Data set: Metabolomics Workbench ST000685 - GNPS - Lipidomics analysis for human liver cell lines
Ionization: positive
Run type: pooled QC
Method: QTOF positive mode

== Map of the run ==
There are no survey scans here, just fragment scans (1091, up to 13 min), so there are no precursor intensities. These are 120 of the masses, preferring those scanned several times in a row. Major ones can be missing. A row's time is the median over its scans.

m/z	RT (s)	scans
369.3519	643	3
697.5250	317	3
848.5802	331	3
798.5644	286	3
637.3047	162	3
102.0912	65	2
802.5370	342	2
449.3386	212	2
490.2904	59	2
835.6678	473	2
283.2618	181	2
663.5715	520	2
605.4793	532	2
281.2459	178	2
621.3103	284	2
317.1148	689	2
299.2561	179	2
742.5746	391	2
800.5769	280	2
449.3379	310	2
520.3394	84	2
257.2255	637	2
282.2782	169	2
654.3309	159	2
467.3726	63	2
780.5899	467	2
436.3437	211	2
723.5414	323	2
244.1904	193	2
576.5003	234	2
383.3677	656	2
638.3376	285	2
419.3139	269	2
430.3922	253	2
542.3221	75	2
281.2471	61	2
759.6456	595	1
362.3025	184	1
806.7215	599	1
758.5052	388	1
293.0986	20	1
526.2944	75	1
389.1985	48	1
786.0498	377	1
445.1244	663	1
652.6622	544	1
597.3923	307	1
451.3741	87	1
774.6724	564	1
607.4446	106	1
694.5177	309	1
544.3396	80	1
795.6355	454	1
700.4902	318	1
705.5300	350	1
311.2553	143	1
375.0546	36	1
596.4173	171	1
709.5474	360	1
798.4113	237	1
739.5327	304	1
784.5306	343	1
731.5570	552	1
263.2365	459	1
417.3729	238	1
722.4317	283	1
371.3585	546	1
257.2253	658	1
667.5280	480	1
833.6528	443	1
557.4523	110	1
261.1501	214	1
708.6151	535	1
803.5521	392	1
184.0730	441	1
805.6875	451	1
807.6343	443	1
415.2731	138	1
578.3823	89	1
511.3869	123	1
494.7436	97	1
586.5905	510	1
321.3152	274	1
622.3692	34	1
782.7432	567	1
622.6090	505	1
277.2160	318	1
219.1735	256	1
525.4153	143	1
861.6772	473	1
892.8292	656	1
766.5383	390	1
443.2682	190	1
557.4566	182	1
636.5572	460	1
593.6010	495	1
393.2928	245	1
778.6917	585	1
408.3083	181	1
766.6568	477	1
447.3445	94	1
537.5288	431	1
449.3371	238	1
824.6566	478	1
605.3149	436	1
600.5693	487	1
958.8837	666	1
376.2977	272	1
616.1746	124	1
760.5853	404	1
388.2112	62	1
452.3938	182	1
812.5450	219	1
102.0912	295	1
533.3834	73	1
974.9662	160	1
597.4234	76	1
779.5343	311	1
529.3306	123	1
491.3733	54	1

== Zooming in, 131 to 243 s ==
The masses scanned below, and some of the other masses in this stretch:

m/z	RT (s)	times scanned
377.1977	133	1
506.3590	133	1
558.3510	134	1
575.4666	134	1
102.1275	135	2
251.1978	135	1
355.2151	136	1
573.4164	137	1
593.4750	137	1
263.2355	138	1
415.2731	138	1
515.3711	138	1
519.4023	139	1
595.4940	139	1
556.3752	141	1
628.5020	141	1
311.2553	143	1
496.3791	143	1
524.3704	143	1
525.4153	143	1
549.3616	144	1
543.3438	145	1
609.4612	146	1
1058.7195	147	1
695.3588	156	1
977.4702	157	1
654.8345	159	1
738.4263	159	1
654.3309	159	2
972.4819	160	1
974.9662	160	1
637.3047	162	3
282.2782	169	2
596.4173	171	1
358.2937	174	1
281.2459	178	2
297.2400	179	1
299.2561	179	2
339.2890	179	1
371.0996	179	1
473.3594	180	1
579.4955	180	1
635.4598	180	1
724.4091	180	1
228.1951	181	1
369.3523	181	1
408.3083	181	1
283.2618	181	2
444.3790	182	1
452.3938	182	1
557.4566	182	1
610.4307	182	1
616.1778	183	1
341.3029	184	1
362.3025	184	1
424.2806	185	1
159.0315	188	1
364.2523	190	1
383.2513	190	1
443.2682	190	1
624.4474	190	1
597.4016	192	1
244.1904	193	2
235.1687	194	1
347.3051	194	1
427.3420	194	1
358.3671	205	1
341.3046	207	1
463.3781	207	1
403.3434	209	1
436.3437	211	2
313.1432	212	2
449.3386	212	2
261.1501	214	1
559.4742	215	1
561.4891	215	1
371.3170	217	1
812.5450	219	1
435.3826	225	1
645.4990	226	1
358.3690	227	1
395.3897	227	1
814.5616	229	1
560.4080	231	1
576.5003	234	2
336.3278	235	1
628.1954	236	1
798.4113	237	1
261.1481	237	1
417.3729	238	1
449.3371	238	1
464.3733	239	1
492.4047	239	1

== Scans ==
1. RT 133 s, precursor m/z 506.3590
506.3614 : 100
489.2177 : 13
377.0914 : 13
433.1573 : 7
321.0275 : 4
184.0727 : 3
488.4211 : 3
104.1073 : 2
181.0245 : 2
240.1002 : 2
Ion C26H53NO6P+, likely [M+H]+ of C26H52NO6P; structure open.

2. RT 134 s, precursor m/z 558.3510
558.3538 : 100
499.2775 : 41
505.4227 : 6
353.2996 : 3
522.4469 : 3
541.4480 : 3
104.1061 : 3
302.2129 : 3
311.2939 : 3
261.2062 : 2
Probably LPC 19:1, C27H54NO7P, as [M+Na]+.
Peak assignments: 558.3538 C27H54NNaO7P+ precursor | 499.2775 C24H45NaO7P+ (C3H9N lost) | 353.2996 C20H42NaO3+ | 311.2939 C20H39O2+ | 261.2062 C14H29O4+ | 104.1061 C5H14NO+

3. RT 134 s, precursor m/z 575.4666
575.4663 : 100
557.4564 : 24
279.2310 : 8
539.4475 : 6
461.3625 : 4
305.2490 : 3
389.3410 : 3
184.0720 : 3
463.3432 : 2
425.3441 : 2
Ion formula probably C36H63O5+. This ion alone may not settle the call.
Peak assignments: 575.4663 C36H63O5+ precursor | 557.4564 C36H61O4+ (H2O lost) | 539.4475 C36H59O3+ (2 H2O lost) | 463.3432 C28H47O5+ | 461.3625 C29H49O4+ | 389.3410 C26H45O2+ | 305.2490 C20H33O2+ | 279.2310 C18H31O2+

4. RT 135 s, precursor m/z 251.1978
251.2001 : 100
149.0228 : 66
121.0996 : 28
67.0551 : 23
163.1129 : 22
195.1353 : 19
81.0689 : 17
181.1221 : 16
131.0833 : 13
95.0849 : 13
Neutral losses: C4H8 to 195.1353.

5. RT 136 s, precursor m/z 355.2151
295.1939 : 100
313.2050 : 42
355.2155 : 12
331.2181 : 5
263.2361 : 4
Neutral losses: C2H2O to 313.2050, C2H4O2 to 295.1939. Ranked ion formulas (unconfirmed): C17H31N4O2S+ 0.16.

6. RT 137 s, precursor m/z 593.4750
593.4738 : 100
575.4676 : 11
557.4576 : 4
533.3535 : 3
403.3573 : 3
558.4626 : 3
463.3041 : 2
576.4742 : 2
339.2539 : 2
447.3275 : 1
Composition C36H65O6+; not identified further. Class: Fatty Acyls.
Peak assignments: 593.4738 C36H65O6+ precursor | 576.4742 C36H64O5+• | 575.4676 C36H63O5+ (H2O lost) | 558.4626 C36H62O4+• | 557.4576 C36H61O4+ (2 H2O lost) | 403.3573 C27H47O2+ | 339.2539 C20H35O4+

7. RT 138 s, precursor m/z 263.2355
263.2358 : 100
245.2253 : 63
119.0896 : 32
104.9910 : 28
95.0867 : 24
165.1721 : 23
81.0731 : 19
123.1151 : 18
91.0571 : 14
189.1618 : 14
Ion formula probably C18H31O+.

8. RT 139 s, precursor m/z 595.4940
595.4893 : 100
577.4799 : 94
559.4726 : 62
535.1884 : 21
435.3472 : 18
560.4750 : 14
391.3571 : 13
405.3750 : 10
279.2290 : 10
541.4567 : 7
Ion C36H67O6+, likely [M+H]+ of C36H66O6; structure open.
Peak assignments: 595.4893 C36H67O6+ precursor | 577.4799 C36H65O5+ (H2O lost) | 559.4726 C36H63O4+ (2 H2O lost) | 541.4567 C36H61O3+ (3 H2O lost) | 435.3472 C27H47O4+ | 405.3750 C27H49O2+ | 391.3571 C26H47O2+

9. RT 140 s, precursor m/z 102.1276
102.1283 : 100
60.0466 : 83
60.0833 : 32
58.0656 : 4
Ion formula probably C6H16N+.

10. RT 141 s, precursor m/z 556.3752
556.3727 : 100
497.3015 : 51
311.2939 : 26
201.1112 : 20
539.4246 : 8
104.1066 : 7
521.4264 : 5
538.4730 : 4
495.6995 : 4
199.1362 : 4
Probably LPC 22:3, C30H56NO7P, as [M+H-H2O]+.
Peak assignments: 556.3727 C30H55NO6P+ precursor | 497.3015 C27H46O6P+ (C3H9N lost) | 311.2939 C20H39O2+ | 104.1066 C5H14NO+

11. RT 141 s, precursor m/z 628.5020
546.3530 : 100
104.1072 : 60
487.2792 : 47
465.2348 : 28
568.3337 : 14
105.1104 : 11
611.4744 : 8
Ion formula probably C32H70NO10+.

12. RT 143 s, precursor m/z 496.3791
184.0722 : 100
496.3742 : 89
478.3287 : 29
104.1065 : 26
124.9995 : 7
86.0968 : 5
Ion C25H55NO6P+, likely [M+H]+ of C25H54NO6P; structure open. Class: Glycerophospholipids.
Peak assignments: 496.3742 C25H55NO6P+ precursor | 184.0722 C5H15NO4P+ | 124.9995 C2H6O4P+ | 104.1065 C5H14NO+ | 86.0968 C5H12N+

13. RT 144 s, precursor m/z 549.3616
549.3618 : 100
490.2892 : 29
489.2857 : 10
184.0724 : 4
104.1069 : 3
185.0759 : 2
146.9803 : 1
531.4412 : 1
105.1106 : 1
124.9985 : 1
Neutral losses: C3H9N to 490.2892. Low-mass fragments fit 104.1069 C5H14NO+.

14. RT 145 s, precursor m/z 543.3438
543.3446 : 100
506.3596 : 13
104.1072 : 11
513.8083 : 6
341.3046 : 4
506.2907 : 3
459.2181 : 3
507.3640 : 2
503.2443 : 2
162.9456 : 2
Low-mass fragments fit 104.1072 C5H14NO+. Often a marker: 104.1072 (choline); isomers are possible.

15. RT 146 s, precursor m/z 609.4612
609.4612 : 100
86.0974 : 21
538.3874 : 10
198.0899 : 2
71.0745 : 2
Low-mass fragments fit 86.0974 C5H12N+. Often a marker: 86.0974 (leucine or isoleucine immonium); isomers are possible. Ranked ion formulas (unconfirmed): C38H61N2O4+ 0.10.

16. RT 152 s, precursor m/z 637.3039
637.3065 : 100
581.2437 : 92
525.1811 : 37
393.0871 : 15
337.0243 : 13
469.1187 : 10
Ion formula probably C33H51O8P2+. This ion alone may not settle the call.
Peak assignments: 637.3065 C33H51O8P2+ precursor | 581.2437 C29H43O8P2+ (C4H8 lost) | 525.1811 C25H35O8P2+ | 469.1187 C21H27O8P2+ | 393.0871 C15H23O8P2+

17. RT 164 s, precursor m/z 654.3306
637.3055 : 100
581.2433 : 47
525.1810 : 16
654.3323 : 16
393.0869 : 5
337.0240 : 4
[M+NH4]+ of C33H50O8P2; best candidate, uncertain: CC(C)(C)c1ccc(OP2(=O)OCC3(CO2)COP(=O)(Oc2ccc(C(C)(C)C)cc2C(C)(C)C)OC3)c(C(C)(C)C)c1.
Peak assignments: 654.3323 C33H54NO8P2+ precursor | 637.3055 C33H51O8P2+ (NH3 lost) | 581.2433 C29H43O8P2+ (C4H11N lost) | 525.1810 C25H35O8P2+ | 393.0869 C15H23O8P2+
Chance of each structure for C33H50O8P2 [M+NH4]+: CC(C)(C)c1ccc(OP2(=O)OCC3(CO2)COP(=O)(Oc2ccc(C(C)(C)C)cc2C(C)(C)C)OC3)c(C(C)(C)C)c1: 0.63 | something else: 0.37

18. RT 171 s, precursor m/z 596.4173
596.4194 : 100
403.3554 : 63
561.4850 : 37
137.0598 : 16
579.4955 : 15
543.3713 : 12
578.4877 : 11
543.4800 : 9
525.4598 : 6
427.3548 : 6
Ion C33H58NO8+, likely [M+NH4]+ of C33H54O8; structure open.
Peak assignments: 596.4194 C33H58NO8+ precursor | 543.3713 C29H53NO8+• | 427.3548 C29H47O2+ | 403.3554 C27H47O2+ | 137.0598 C8H9O2+

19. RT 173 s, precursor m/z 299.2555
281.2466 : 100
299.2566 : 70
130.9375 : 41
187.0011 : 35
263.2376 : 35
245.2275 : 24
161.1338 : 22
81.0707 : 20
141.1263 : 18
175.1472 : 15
Ion C18H35O3+, likely [M+H]+ of C18H34O3; structure open. Class: Fatty Acyls.
Peak assignments: 299.2566 C18H35O3+ precursor | 281.2466 C18H33O2+ (H2O lost) | 263.2376 C18H31O+ (2 H2O lost) | 245.2275 C18H29+ (3 H2O lost) | 141.1263 C9H17O+ | 81.0707 C6H9+
Chance of each structure for C18H34O3 [M+H]+: 10-Oxooctadecanoic acid, CCCCCCCCC(=O)CCCCCCCCC(=O)O: 0.16 | FA 18:1+1O, CCCCCCCCC1OC1CCCCCCCC(=O)O: 0.07 | 9-Oxooctadecanoic acid, CCCCCCCCCC(=O)CCCCCCCC(=O)O: 0.04 | 8-oxo-octadecanoic acid, CCCCCCCCCCC(=O)CCCCCCC(=O)O: 0.04 | something else: 0.69

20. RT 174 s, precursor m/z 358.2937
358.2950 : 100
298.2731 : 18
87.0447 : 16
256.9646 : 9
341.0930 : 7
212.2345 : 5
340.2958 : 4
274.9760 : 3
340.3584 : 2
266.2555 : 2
Composition C20H40NO4+; not identified further.
Peak assignments: 358.2950 C20H40NO4+ precursor | 298.2731 C18H36NO2+ (C2H4O2 lost) | 87.0447 C4H7O2+

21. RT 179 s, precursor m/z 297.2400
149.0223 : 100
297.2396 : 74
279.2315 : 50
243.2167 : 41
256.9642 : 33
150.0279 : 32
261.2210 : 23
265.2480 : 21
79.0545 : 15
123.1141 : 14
Low-mass fragments fit 79.0545 C6H7+.

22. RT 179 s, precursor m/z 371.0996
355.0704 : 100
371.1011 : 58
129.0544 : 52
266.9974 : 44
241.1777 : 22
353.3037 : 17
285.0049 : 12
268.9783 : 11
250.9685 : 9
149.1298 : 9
Reads as siloxane background ion.

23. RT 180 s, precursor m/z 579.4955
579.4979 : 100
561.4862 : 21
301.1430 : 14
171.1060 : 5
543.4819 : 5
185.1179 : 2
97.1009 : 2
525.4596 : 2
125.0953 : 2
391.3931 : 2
Neutral losses: H2O to 561.4862. Low-mass fragments fit 97.1009 C7H13+. Ranked ion formulas (unconfirmed): C31H67N2O7+ 0.23.

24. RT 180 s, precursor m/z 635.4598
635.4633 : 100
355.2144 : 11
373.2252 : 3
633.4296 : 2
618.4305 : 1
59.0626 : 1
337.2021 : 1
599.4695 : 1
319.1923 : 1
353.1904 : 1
Ranked ion formulas (unconfirmed): C43H59N2O2+ 0.10.

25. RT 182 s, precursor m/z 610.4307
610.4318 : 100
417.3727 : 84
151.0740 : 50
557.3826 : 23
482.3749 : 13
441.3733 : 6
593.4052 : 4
Ion C34H60NO8+, likely [M+NH4]+ of C34H56O8; structure open.
Peak assignments: 610.4318 C34H60NO8+ precursor | 593.4052 C34H57O8+ (NH3 lost) | 557.3826 C34H53O6+ (2 H2O + NH3 lost) | 482.3749 C32H50O3+• | 441.3733 C30H49O2+ | 417.3727 C28H49O2+ | 151.0740 C9H11O2+
Chance of each structure for C34H56O8 [M+NH4]+: Cc1c(OC2OC(C(=O)O)C(O)C(O)C2O)cc2c(c1C)OC(C)(CCCC(C)CCCC(C)CCCC(C)C)CC2 (in silico): 0.19 | something else: 0.81

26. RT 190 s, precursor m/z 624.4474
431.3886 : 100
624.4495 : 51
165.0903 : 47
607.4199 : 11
Ion C35H62NO8+, likely [M+NH4]+ of C35H58O8; structure open.
Peak assignments: 624.4495 C35H62NO8+ precursor | 607.4199 C35H59O8+ (NH3 lost) | 431.3886 C29H51O2+ | 165.0903 C10H13O2+
Chance of each structure for C35H58O8 [M+NH4]+: Cc1c(C)c2c(c(C)c1OC1OC(C(=O)O)C(O)C(O)C1O)CCC(C)(CCCC(C)CCCC(C)CCCC(C)C)O2 (in silico): 0.23 | something else: 0.77

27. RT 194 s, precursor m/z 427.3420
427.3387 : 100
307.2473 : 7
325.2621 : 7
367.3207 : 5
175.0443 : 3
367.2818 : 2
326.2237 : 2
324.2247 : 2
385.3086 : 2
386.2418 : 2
Neutral losses: C2H4O2 to 367.3207.

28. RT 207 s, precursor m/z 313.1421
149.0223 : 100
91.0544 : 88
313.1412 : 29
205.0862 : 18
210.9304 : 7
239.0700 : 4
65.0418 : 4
[M+H]+ of C19H20O4: Benzyl butyl phthalate, CCCCOC(=O)c1ccccc1C(=O)OCc1ccccc1, or an isomer much like it. Class: Benzene and substituted derivatives.
Peak assignments: 313.1412 C19H21O4+ precursor | 239.0700 C15H11O3+ (C4H10O lost) | 205.0862 C12H13O3+ | 149.0223 C8H5O3+ | 91.0544 C7H7+
Chance of each structure for C19H20O4 [M+H]+: Benzyl butyl phthalate, CCCCOC(=O)c1ccccc1C(=O)OCc1ccccc1: 0.42 | something else: 0.58

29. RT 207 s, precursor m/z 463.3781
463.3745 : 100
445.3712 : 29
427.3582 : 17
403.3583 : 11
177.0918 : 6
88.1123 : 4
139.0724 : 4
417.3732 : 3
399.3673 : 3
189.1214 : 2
Neutral losses: 2 H2O to 427.3582, C2H4O2 to 403.3583. Low-mass fragments fit 88.1123 C5H14N+.

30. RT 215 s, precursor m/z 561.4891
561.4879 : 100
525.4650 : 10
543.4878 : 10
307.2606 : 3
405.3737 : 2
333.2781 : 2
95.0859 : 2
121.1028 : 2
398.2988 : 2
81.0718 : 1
Ion formula probably C36H65O4+.
Peak assignments: 561.4879 C36H65O4+ precursor | 525.4650 C36H61O2+ (2 H2O lost) | 405.3737 C27H49O2+ | 333.2781 C22H37O2+ | 307.2606 C20H35O2+ | 95.0859 C7H11+

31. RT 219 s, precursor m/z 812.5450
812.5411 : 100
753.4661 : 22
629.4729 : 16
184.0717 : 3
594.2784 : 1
Ion formula probably C42H80NNaO10P+. Class: Glycerophospholipids. This ion alone may not settle the call.
Peak assignments: 812.5411 C42H80NNaO10P+ precursor | 753.4661 C39H71NaO10P+ (C3H9N lost)

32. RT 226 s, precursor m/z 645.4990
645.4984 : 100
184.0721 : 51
sphingomyelin; SM 30:2;O2; C35H69N2O6P; [M+H]+.
Peak assignments: 645.4984 C35H70N2O6P+ precursor | 184.0721 C5H15NO4P+

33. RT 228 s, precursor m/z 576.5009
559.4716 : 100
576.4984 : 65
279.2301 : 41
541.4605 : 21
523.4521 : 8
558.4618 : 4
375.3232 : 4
Ion C36H66NO4+, likely [M+NH4]+ of C36H62O4; structure open.
Peak assignments: 576.4984 C36H66NO4+ precursor | 559.4716 C36H63O4+ (NH3 lost) | 541.4605 C36H61O3+ (H2O + NH3 lost) | 523.4521 C36H59O2+ (2 H2O + NH3 lost) | 375.3232 C25H43O2+ | 279.2301 C18H31O2+

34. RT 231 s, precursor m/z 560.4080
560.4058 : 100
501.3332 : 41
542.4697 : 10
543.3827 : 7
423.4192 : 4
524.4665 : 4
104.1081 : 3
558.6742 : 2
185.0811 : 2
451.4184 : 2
Neutral losses: NH3 to 543.3827, C3H9N to 501.3332.

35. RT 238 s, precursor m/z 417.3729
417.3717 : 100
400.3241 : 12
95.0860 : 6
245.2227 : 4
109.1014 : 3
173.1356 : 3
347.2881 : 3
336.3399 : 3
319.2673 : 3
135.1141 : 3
Low-mass fragments fit 109.1014 C8H13+, 95.0860 C7H11+.

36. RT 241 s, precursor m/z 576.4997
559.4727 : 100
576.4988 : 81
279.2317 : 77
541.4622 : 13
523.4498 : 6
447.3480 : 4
Ion C36H66NO4+, likely [M+NH4]+ of C36H62O4; structure open.
Peak assignments: 576.4988 C36H66NO4+ precursor | 559.4727 C36H63O4+ (NH3 lost) | 541.4622 C36H61O3+ (H2O + NH3 lost) | 523.4498 C36H59O2+ (2 H2O + NH3 lost) | 447.3480 C28H47O4+ | 279.2317 C18H31O2+

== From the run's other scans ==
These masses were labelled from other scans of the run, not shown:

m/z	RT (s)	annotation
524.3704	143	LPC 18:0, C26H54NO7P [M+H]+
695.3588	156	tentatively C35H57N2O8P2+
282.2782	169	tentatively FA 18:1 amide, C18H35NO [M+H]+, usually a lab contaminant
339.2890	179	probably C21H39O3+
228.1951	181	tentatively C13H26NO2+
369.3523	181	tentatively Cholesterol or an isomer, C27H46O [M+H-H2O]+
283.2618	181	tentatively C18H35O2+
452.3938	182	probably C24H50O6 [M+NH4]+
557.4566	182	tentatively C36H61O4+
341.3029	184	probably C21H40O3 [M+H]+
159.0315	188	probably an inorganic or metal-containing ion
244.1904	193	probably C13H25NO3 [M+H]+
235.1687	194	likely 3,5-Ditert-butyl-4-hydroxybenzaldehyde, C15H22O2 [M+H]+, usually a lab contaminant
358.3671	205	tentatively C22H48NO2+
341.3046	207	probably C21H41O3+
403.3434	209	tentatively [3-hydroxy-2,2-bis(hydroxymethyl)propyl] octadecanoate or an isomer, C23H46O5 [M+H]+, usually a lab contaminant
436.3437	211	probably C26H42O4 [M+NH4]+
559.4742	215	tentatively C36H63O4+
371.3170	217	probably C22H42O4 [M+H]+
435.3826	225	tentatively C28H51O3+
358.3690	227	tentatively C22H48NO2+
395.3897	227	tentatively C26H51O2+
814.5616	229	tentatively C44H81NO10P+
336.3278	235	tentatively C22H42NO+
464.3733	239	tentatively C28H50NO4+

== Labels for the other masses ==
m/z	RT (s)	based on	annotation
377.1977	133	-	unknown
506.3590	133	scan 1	probably C26H52NO6P [M+H]+
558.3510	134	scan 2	likely LPC 19:1, C27H54NO7P [M+Na]+
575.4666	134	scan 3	tentatively C36H63O5+
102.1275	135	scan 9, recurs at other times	tentatively C6H16N+ (perhaps background, or a peak's tail)
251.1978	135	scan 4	unknown
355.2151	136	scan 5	unknown
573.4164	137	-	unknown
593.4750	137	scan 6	C36H65O6+
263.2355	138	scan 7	tentatively C18H31O+
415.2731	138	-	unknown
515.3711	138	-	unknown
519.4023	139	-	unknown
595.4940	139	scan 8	probably C36H66O6 [M+H]+
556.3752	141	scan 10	likely LPC 22:3, C30H56NO7P [M+H-H2O]+
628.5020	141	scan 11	tentatively C32H70NO10+
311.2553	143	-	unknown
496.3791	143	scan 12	probably C25H54NO6P [M+H]+
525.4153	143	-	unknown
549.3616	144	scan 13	unknown
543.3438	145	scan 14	unknown
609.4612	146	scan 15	unknown
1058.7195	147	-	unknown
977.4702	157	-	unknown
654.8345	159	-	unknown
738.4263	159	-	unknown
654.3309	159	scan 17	tentatively CC(C)(C)c1ccc(OP2(=O)OCC3(CO2)COP(=O)(Oc2ccc(C(C)(C)C)cc2C(C)(C)C)OC3)c(C(C)(C)C)c1, C33H50O8P2 [M+NH4]+, usually a lab contaminant
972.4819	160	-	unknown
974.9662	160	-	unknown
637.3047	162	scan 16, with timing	probably [M+H]+ of the molecule that gives 654.3309 (C33H50O8P2), usually a lab contaminant
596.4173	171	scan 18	probably C33H54O8 [M+NH4]+
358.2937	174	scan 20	C20H40NO4+
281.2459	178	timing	probably [M+H-H2O]+ of the molecule that gives 299.2561 (C18H34O3)
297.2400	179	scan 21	unknown
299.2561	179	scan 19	probably C18H34O3 [M+H]+
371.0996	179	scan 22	probably a siloxane background ion
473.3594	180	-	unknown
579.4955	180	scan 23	unknown
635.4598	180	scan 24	unknown
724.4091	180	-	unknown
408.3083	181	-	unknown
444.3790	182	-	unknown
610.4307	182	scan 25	probably C34H56O8 [M+NH4]+
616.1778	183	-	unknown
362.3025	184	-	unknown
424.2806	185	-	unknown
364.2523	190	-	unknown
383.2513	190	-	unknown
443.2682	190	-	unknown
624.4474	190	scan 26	probably C35H58O8 [M+NH4]+
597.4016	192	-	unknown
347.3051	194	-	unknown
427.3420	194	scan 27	unknown
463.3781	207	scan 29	unknown
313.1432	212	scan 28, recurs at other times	Benzyl butyl phthalate or an isomer, C19H20O4 [M+H]+, usually a lab contaminant (perhaps background, or a peak's tail)
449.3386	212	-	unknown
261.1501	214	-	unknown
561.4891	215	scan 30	tentatively C36H65O4+
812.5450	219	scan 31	tentatively C42H80NNaO10P+
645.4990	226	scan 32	SM 30:2;O2, C35H69N2O6P [M+H]+
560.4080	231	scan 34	unknown
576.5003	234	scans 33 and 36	probably C36H62O4 [M+NH4]+
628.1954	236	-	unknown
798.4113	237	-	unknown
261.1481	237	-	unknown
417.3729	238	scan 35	unknown
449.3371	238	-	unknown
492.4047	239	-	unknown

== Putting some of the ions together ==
- At 159 s, 2 masses probably come from one molecule, tentatively CC(C)(C)c1ccc(OP2(=O)OCC3(CO2)COP(=O)(Oc2ccc(C(C)(C)C)cc2C(C)(C)C)OC3)c(C(C)(C)C)c1 (C33H50O8P2), usually a lab contaminant: 654.3309 [M+NH4]+ and 637.3047 [M+H]+.
- At 179 s, 2 masses probably come from one molecule, C18H34O3: 299.2561 [M+H]+ and 281.2459 [M+H-H2O]+.